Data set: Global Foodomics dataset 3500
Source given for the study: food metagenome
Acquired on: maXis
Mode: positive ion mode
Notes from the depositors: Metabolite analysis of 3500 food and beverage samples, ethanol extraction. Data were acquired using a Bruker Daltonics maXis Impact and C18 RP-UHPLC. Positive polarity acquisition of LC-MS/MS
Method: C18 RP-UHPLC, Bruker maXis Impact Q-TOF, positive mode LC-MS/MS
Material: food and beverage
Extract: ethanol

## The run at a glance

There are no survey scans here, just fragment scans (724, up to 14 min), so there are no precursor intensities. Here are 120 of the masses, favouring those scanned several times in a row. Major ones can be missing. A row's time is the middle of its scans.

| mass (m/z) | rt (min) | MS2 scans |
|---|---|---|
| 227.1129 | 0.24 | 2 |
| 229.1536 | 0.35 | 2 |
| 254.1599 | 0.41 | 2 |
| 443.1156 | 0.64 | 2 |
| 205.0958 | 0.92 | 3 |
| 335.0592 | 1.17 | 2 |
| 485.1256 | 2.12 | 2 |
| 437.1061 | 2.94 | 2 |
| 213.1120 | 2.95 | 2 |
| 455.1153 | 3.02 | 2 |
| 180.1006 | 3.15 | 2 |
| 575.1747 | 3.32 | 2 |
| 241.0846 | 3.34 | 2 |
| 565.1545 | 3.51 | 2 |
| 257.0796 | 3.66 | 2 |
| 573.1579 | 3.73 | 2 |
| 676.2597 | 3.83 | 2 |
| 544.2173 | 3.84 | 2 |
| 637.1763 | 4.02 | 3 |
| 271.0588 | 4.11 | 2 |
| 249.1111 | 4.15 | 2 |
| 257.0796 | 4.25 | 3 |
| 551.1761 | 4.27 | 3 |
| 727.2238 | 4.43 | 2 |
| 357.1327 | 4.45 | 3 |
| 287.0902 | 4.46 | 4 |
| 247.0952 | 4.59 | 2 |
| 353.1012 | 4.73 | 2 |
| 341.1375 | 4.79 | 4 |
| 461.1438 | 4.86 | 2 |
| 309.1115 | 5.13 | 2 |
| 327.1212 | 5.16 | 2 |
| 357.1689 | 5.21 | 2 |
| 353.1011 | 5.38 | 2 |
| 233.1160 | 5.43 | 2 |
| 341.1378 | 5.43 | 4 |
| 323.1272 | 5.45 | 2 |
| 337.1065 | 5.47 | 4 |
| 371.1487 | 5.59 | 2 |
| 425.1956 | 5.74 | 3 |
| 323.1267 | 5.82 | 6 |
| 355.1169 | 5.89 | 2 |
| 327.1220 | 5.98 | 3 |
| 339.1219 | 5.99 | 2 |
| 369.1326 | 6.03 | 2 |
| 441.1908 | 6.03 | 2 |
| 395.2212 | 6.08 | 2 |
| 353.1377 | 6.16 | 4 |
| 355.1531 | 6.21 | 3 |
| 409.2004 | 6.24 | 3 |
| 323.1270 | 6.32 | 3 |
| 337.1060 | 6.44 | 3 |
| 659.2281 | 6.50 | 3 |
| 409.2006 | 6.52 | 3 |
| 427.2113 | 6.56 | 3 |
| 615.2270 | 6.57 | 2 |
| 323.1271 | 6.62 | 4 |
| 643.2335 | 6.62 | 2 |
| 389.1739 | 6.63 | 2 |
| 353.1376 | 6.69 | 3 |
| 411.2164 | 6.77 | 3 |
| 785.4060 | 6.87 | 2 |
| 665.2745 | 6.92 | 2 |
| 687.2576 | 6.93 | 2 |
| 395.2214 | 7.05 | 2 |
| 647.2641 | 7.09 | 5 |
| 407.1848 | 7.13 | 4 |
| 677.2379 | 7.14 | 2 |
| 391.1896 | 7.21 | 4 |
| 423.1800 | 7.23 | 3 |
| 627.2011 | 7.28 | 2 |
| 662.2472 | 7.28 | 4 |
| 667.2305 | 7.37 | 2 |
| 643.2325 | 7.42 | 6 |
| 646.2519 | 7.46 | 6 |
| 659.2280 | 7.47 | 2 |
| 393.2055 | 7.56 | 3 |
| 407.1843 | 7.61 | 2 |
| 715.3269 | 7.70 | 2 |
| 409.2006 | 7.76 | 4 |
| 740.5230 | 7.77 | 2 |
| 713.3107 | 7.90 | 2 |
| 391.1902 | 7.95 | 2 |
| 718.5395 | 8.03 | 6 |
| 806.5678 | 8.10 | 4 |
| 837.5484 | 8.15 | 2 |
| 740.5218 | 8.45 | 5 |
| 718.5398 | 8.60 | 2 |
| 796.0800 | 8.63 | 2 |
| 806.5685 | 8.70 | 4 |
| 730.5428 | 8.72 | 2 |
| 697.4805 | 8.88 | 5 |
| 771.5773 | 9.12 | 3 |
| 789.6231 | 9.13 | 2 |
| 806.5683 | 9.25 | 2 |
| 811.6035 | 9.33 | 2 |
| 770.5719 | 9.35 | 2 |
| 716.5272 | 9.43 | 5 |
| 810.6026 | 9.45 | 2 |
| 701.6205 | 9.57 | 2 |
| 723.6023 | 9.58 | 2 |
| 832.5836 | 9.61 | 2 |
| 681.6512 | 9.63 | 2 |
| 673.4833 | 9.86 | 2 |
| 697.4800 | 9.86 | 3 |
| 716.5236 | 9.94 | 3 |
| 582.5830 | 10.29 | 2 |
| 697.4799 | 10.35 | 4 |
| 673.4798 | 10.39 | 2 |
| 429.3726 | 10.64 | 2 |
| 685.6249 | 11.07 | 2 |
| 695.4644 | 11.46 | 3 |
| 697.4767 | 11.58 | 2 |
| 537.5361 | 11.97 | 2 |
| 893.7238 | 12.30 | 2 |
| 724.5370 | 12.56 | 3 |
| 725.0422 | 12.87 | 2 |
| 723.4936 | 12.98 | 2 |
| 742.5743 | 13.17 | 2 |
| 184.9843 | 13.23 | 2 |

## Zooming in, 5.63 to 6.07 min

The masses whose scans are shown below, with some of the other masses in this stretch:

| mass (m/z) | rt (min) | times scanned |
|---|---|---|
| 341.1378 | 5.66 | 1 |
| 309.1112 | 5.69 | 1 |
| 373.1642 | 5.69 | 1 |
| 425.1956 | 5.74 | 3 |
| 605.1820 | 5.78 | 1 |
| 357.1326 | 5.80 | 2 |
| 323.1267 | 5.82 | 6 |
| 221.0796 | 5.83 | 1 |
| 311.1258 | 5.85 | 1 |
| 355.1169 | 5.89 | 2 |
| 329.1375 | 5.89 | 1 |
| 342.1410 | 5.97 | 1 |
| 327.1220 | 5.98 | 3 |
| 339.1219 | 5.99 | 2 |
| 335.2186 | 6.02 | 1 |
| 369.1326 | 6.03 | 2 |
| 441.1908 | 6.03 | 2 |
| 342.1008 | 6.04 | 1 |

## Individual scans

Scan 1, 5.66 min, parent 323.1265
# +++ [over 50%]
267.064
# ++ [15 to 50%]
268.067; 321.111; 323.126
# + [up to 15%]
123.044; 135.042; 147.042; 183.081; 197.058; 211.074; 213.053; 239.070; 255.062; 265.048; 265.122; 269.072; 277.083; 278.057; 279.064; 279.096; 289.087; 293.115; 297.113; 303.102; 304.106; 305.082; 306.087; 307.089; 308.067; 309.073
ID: C20H19O4+; most likely C20H18O4 as [M+H]+. No structure assigned.
Assigned peaks: 123.044 C7H7O2+ | 147.042 C9H7O2+ | 211.074 C14H11O2+ | 239.070 C15H11O3+ | 265.048 C16H9O4+ | 267.064 C16H11O4+ | 279.064 C17H11O4+ | 323.126 precursor

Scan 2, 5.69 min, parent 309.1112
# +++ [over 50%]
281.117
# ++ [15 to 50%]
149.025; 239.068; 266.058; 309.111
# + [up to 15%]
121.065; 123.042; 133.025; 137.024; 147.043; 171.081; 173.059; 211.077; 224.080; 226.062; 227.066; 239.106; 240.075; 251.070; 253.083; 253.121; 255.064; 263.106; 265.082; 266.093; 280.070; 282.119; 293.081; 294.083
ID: C19H17O4+; most likely C19H16O4 as [M+H]+. No structure assigned.
Assigned peaks: 121.065 C8H9O+ | 123.042 C7H7O2+ | 147.043 C9H7O2+ | 173.059 C11H9O2+ | 239.068 C15H11O3+ | 239.106 C16H15O2+ | 251.070 C16H11O3+ | 253.083 C16H13O3+ | 253.121 C17H17O2+ | 255.064 C15H11O4+ | 263.106 C18H15O2+ | 265.082 C17H13O3+ | 281.117 C18H17O3+ | 293.081 C18H13O4+ | 309.111 precursor
Chance of each structure for C19H16O4 [M+H]+: 4-(7,7-dimethylfuro[2,3-f]chromen-2-yl)benzene-1,3-diol, CC1(C)C=Cc2c(ccc3cc(-c4ccc(O)cc4O)oc23)O1: 8% | 5-(7,7-dimethylfuro[2,3-f]chromen-2-yl)benzene-1,3-diol, CC1(C)C=Cc2c(ccc3cc(-c4cc(O)cc(O)c4)oc23)O1: 6% | something else: 86%

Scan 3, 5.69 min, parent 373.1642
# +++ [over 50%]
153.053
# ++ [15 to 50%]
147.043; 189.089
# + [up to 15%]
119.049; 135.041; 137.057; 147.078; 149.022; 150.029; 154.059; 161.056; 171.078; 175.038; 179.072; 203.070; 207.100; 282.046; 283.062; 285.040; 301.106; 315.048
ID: Best ion formula, uncertain: C21H25O6+.
Assigned peaks: 119.049 C8H7O+ | 137.057 C8H9O2+ | 147.043 C9H7O2+ | 147.078 C10H11O+ | 149.022 C8H5O3+ | 153.053 C8H9O3+ | 171.078 C12H11O+ | 175.038 C10H7O3+ | 189.089 C12H13O2+ | 203.070 C12H11O3+ | 207.100 C12H15O3+ | 301.106 C17H17O5+

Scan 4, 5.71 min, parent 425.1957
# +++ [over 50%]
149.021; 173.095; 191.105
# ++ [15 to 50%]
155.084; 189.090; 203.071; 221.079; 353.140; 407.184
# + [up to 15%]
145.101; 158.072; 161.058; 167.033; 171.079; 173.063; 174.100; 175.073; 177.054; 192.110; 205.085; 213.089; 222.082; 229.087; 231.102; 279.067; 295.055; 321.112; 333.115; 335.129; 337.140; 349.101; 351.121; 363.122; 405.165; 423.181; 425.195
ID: C25H29O6+; most likely C25H28O6 as [M+H]+. No structure assigned.
Assigned peaks: 145.101 C11H13+ | 149.021 C8H5O3+ | 155.084 C12H11+ | 161.058 C10H9O2+ | 167.033 C8H7O4+ | 171.079 C12H11O+ | 173.095 C12H13O+ | 175.073 C11H11O2+ | 177.054 C10H9O3+ | 189.090 C12H13O2+ | 191.105 C12H15O2+ | 205.085 C12H13O3+ | 213.089 C14H13O2+ | 221.079 C12H13O4+ | 231.102 C14H15O3+ | 295.055 C17H11O5+ | 321.112 C20H17O4+ | 337.140 C21H21O4+ | 351.121 C21H19O5+ | 363.122 C22H19O5+ | 407.184 C25H27O5+ | 425.195 precursor

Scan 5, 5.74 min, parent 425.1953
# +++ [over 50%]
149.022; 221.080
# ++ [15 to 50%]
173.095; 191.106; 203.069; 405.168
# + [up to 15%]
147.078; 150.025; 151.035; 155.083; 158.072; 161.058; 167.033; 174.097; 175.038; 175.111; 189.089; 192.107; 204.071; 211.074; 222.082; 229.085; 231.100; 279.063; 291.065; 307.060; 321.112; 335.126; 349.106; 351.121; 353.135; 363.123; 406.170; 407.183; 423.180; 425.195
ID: C25H29O6+; most likely C25H28O6 as [M+H]+. No structure assigned.
Assigned peaks: 147.078 C10H11O+ | 149.022 C8H5O3+ | 155.083 C12H11+ | 161.058 C10H9O2+ | 167.033 C8H7O4+ | 173.095 C12H13O+ | 175.038 C10H7O3+ | 189.089 C12H13O2+ | 191.106 C12H15O2+ | 203.069 C12H11O3+ | 211.074 C14H11O2+ | 221.080 C12H13O4+ | 231.100 C14H15O3+ | 335.126 C21H19O4+ | 351.121 C21H19O5+ | 353.135 C21H21O5+ | 407.183 C25H27O5+ | 425.195 precursor

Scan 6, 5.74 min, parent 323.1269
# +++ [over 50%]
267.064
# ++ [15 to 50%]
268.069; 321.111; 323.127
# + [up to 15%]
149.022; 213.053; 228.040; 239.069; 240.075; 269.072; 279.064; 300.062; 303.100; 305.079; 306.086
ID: Licoflavone A, CC(C)=CCc1cc2c(=O)cc(-c3ccc(O)cc3)oc2cc1O or a close isomer (C20H18O4, [M+H]+).
Assigned peaks: 149.022 C8H5O3+ | 213.053 C13H9O3+ | 239.069 C15H11O3+ | 267.064 C16H11O4+ | 323.127 precursor

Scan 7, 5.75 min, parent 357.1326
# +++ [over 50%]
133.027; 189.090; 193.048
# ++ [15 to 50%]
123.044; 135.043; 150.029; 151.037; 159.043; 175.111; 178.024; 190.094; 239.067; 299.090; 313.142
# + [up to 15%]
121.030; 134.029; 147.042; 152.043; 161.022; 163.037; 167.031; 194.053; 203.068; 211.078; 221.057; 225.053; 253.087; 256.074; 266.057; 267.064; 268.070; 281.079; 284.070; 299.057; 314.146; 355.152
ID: Best ion formula, uncertain: C20H21O6+.
Assigned peaks: 123.044 C7H7O2+ | 133.027 C8H5O2+ | 135.043 C8H7O2+ | 147.042 C9H7O2+ | 151.037 C8H7O3+ | 159.043 C10H7O2+ | 161.022 C9H5O3+ | 163.037 C9H7O3+ | 167.031 C8H7O4+ | 175.111 C12H15O+ | 189.090 C12H13O2+ | 193.048 C10H9O4+ | 203.068 C12H11O3+ | 221.057 C15H9O2+ | 225.053 C14H9O3+ | 239.067 C15H11O3+ | 267.064 C16H11O4+ | 281.079 C17H13O4+ | 299.090 C17H15O5+ | 313.142 C19H21O4+
Chance of each structure for C20H20O6 [M+H]+: COc1c(OCC=C(C)CC2C=C(C)C(=O)O2)ccc2ccc(=O)oc12: 14% | something else: 86%

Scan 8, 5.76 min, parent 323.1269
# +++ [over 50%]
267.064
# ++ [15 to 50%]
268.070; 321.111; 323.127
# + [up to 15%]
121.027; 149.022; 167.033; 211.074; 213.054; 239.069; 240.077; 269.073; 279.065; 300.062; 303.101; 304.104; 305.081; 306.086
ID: Tentative: Licoflavone A (C20H18O4, [M+H]+), CC(C)=CCc1cc2c(=O)cc(-c3ccc(O)cc3)oc2cc1O, or a close isomer.
Assigned peaks: 121.027 C7H5O2+ | 149.022 C8H5O3+ | 167.033 C8H7O4+ | 211.074 C14H11O2+ | 239.069 C15H11O3+ | 267.064 C16H11O4+ | 279.065 C17H11O4+ | 323.127 precursor

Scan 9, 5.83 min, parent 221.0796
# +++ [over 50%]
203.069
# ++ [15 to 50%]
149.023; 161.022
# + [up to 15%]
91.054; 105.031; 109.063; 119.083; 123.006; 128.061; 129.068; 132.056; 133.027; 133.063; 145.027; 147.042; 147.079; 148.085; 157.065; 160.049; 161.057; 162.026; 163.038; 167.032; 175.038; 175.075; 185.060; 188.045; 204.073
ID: C12H13O4+; most likely C12H12O4 as [M+H]+. No structure assigned.
Assigned peaks: 129.068 C10H9+ | 133.027 C8H5O2+ | 147.042 C9H7O2+ | 147.079 C10H11O+ | 149.023 C8H5O3+ | 161.022 C9H5O3+ | 161.057 C10H9O2+ | 163.038 C9H7O3+ | 175.038 C10H7O3+ | 175.075 C11H11O2+ | 203.069 C12H11O3+

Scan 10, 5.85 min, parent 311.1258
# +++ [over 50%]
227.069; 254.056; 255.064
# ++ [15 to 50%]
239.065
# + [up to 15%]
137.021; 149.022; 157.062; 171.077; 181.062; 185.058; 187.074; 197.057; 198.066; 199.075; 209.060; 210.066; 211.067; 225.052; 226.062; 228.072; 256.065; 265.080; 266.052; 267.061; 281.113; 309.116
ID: C19H19O4+; most likely C19H18O4 as [M+H]+. No structure assigned.
Assigned peaks: 137.021 C7H5O3+ | 149.022 C8H5O3+ | 157.062 C11H9O+ | 185.058 C12H9O2+ | 187.074 C12H11O2+ | 197.057 C13H9O2+ | 199.075 C13H11O2+ | 225.052 C14H9O3+ | 227.069 C14H11O3+ | 255.064 C15H11O4+ | 267.061 C16H11O4+ | 281.113 C18H17O3+

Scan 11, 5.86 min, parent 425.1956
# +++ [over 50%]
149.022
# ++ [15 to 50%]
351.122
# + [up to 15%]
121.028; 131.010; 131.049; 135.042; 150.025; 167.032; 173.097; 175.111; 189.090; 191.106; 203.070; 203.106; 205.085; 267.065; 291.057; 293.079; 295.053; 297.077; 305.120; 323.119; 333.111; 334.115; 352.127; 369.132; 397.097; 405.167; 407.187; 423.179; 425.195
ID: C25H29O6+; most likely C25H28O6 as [M+H]+. No structure assigned.
Assigned peaks: 149.022 C8H5O3+ | 167.032 C8H7O4+ | 189.090 C12H13O2+ | 203.070 C12H11O3+ | 205.085 C12H13O3+ | 351.122 C21H19O5+ | 425.195 precursor

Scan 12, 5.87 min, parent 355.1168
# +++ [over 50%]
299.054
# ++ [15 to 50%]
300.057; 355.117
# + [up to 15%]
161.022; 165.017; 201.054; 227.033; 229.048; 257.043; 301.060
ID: C20H19O6+; most likely C20H18O6 as [M+H]+. No structure assigned.
Assigned peaks: 161.022 C9H5O3+ | 165.017 C8H5O4+ | 227.033 C13H7O4+ | 229.048 C13H9O4+ | 299.054 C16H11O6+ | 355.117 precursor
Chance of each structure for C20H18O6 [M+H]+: Luteone, CC(C)=CCc1c(O)cc2occ(-c3ccc(O)cc3O)c(=O)c2c1O: 16% | 2,3-Dehydrokievitone, CC(C)=CCc1c(O)cc(O)c2c(=O)c(-c3ccc(O)cc3O)coc12: 5% | something else: 79%

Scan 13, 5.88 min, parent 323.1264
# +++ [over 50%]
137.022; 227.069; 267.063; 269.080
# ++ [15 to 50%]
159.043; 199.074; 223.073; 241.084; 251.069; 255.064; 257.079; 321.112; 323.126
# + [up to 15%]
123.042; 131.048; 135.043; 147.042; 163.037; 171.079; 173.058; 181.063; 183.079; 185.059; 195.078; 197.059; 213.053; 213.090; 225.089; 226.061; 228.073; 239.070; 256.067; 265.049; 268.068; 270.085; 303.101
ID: Ion formula C20H19O4+; adduct and structure open.
Assigned peaks: 123.042 C7H7O2+ | 131.048 C9H7O+ | 135.043 C8H7O2+ | 137.022 C7H5O3+ | 147.042 C9H7O2+ | 159.043 C10H7O2+ | 163.037 C9H7O3+ | 171.079 C12H11O+ | 173.058 C11H9O2+ | 181.063 C13H9O+ | 183.079 C13H11O+ | 185.059 C12H9O2+ | 195.078 C14H11O+ | 197.059 C13H9O2+ | 199.074 C13H11O2+ | 213.053 C13H9O3+ | 213.090 C14H13O2+ | 223.073 C15H11O2+ | 225.089 C15H13O2+ | 227.069 C14H11O3+ | 239.070 C15H11O3+ | 241.084 C15H13O3+ | 251.069 C16H11O3+ | 255.064 C15H11O4+ | 257.079 C15H13O4+ | 265.049 C16H9O4+ | 267.063 C16H11O4+ | 269.080 C16H13O4+ | 323.126 precursor

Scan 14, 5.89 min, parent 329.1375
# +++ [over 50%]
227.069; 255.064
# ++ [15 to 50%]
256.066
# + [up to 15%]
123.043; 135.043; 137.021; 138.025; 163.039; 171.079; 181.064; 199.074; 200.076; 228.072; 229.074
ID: C19H21O5+; most likely C19H20O5 as [M+H]+. No structure assigned.
Assigned peaks: 135.043 C8H7O2+ | 137.021 C7H5O3+ | 171.079 C12H11O+ | 181.064 C13H9O+ | 199.074 C13H11O2+ | 227.069 C14H11O3+ | 255.064 C15H11O4+

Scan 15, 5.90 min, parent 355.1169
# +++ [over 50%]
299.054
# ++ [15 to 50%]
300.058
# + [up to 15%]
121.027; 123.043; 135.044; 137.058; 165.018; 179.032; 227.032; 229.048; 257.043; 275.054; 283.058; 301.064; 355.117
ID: C20H19O6+; most likely C20H18O6 as [M+H]+. No structure assigned.
Assigned peaks: 165.018 C8H5O4+ | 229.048 C13H9O4+ | 299.054 C16H11O6+ | 355.117 precursor
Chance of each structure for C20H18O6 [M+H]+: Luteone, CC(C)=CCc1c(O)cc2occ(-c3ccc(O)cc3O)c(=O)c2c1O: 15% | 2,3-Dehydrokievitone, CC(C)=CCc1c(O)cc(O)c2c(=O)c(-c3ccc(O)cc3O)coc12: 5% | something else: 80%

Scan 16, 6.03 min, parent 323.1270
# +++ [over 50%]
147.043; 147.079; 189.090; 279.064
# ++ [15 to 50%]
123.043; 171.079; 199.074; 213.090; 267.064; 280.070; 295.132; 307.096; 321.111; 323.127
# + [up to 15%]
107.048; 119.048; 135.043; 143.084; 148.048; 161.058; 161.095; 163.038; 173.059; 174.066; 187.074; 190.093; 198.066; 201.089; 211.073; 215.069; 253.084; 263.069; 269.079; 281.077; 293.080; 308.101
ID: Ion formula C20H19O4+; adduct and structure open.
Assigned peaks: 107.048 C7H7O+ | 119.048 C8H7O+ | 123.043 C7H7O2+ | 135.043 C8H7O2+ | 143.084 C11H11+ | 147.043 C9H7O2+ | 147.079 C10H11O+ | 161.058 C10H9O2+ | 161.095 C11H13O+ | 163.038 C9H7O3+ | 171.079 C12H11O+ | 173.059 C11H9O2+ | 187.074 C12H11O2+ | 189.090 C12H13O2+ | 199.074 C13H11O2+ | 201.089 C13H13O2+ | 211.073 C14H11O2+ | 213.090 C14H13O2+ | 215.069 C13H11O3+ | 253.084 C16H13O3+ | 263.069 C17H11O3+ | 267.064 C16H11O4+ | 269.079 C16H13O4+ | 279.064 C17H11O4+ | 281.077 C17H13O4+ | 293.080 C18H13O4+ | 295.132 C19H19O3+ | 307.096 C19H15O4+ | 323.127 precursor

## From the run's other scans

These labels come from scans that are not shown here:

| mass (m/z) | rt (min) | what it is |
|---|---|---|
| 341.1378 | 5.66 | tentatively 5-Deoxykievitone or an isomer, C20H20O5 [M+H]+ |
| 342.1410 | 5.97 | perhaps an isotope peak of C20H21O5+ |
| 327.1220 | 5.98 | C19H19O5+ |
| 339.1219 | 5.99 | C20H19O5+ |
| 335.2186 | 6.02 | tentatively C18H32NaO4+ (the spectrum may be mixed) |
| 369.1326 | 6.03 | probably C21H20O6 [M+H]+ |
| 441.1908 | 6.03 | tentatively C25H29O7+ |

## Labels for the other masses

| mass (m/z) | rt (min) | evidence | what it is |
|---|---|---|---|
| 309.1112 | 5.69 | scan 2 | probably C19H16O4 [M+H]+ |
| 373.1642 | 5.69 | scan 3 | tentatively C21H25O6+ |
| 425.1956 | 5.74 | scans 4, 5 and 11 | probably C25H28O6 [M+H]+ |
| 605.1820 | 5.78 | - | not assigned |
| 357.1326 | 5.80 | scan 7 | tentatively C20H21O6+ |
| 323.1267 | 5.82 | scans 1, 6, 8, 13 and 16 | Licoflavone A or an isomer, C20H18O4 [M+H]+ |
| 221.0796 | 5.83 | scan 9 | probably C12H12O4 [M+H]+ |
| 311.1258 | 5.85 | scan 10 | probably C19H18O4 [M+H]+ |
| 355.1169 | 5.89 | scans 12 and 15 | probably C20H18O6 [M+H]+ |
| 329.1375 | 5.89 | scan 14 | probably C19H20O5 [M+H]+ |
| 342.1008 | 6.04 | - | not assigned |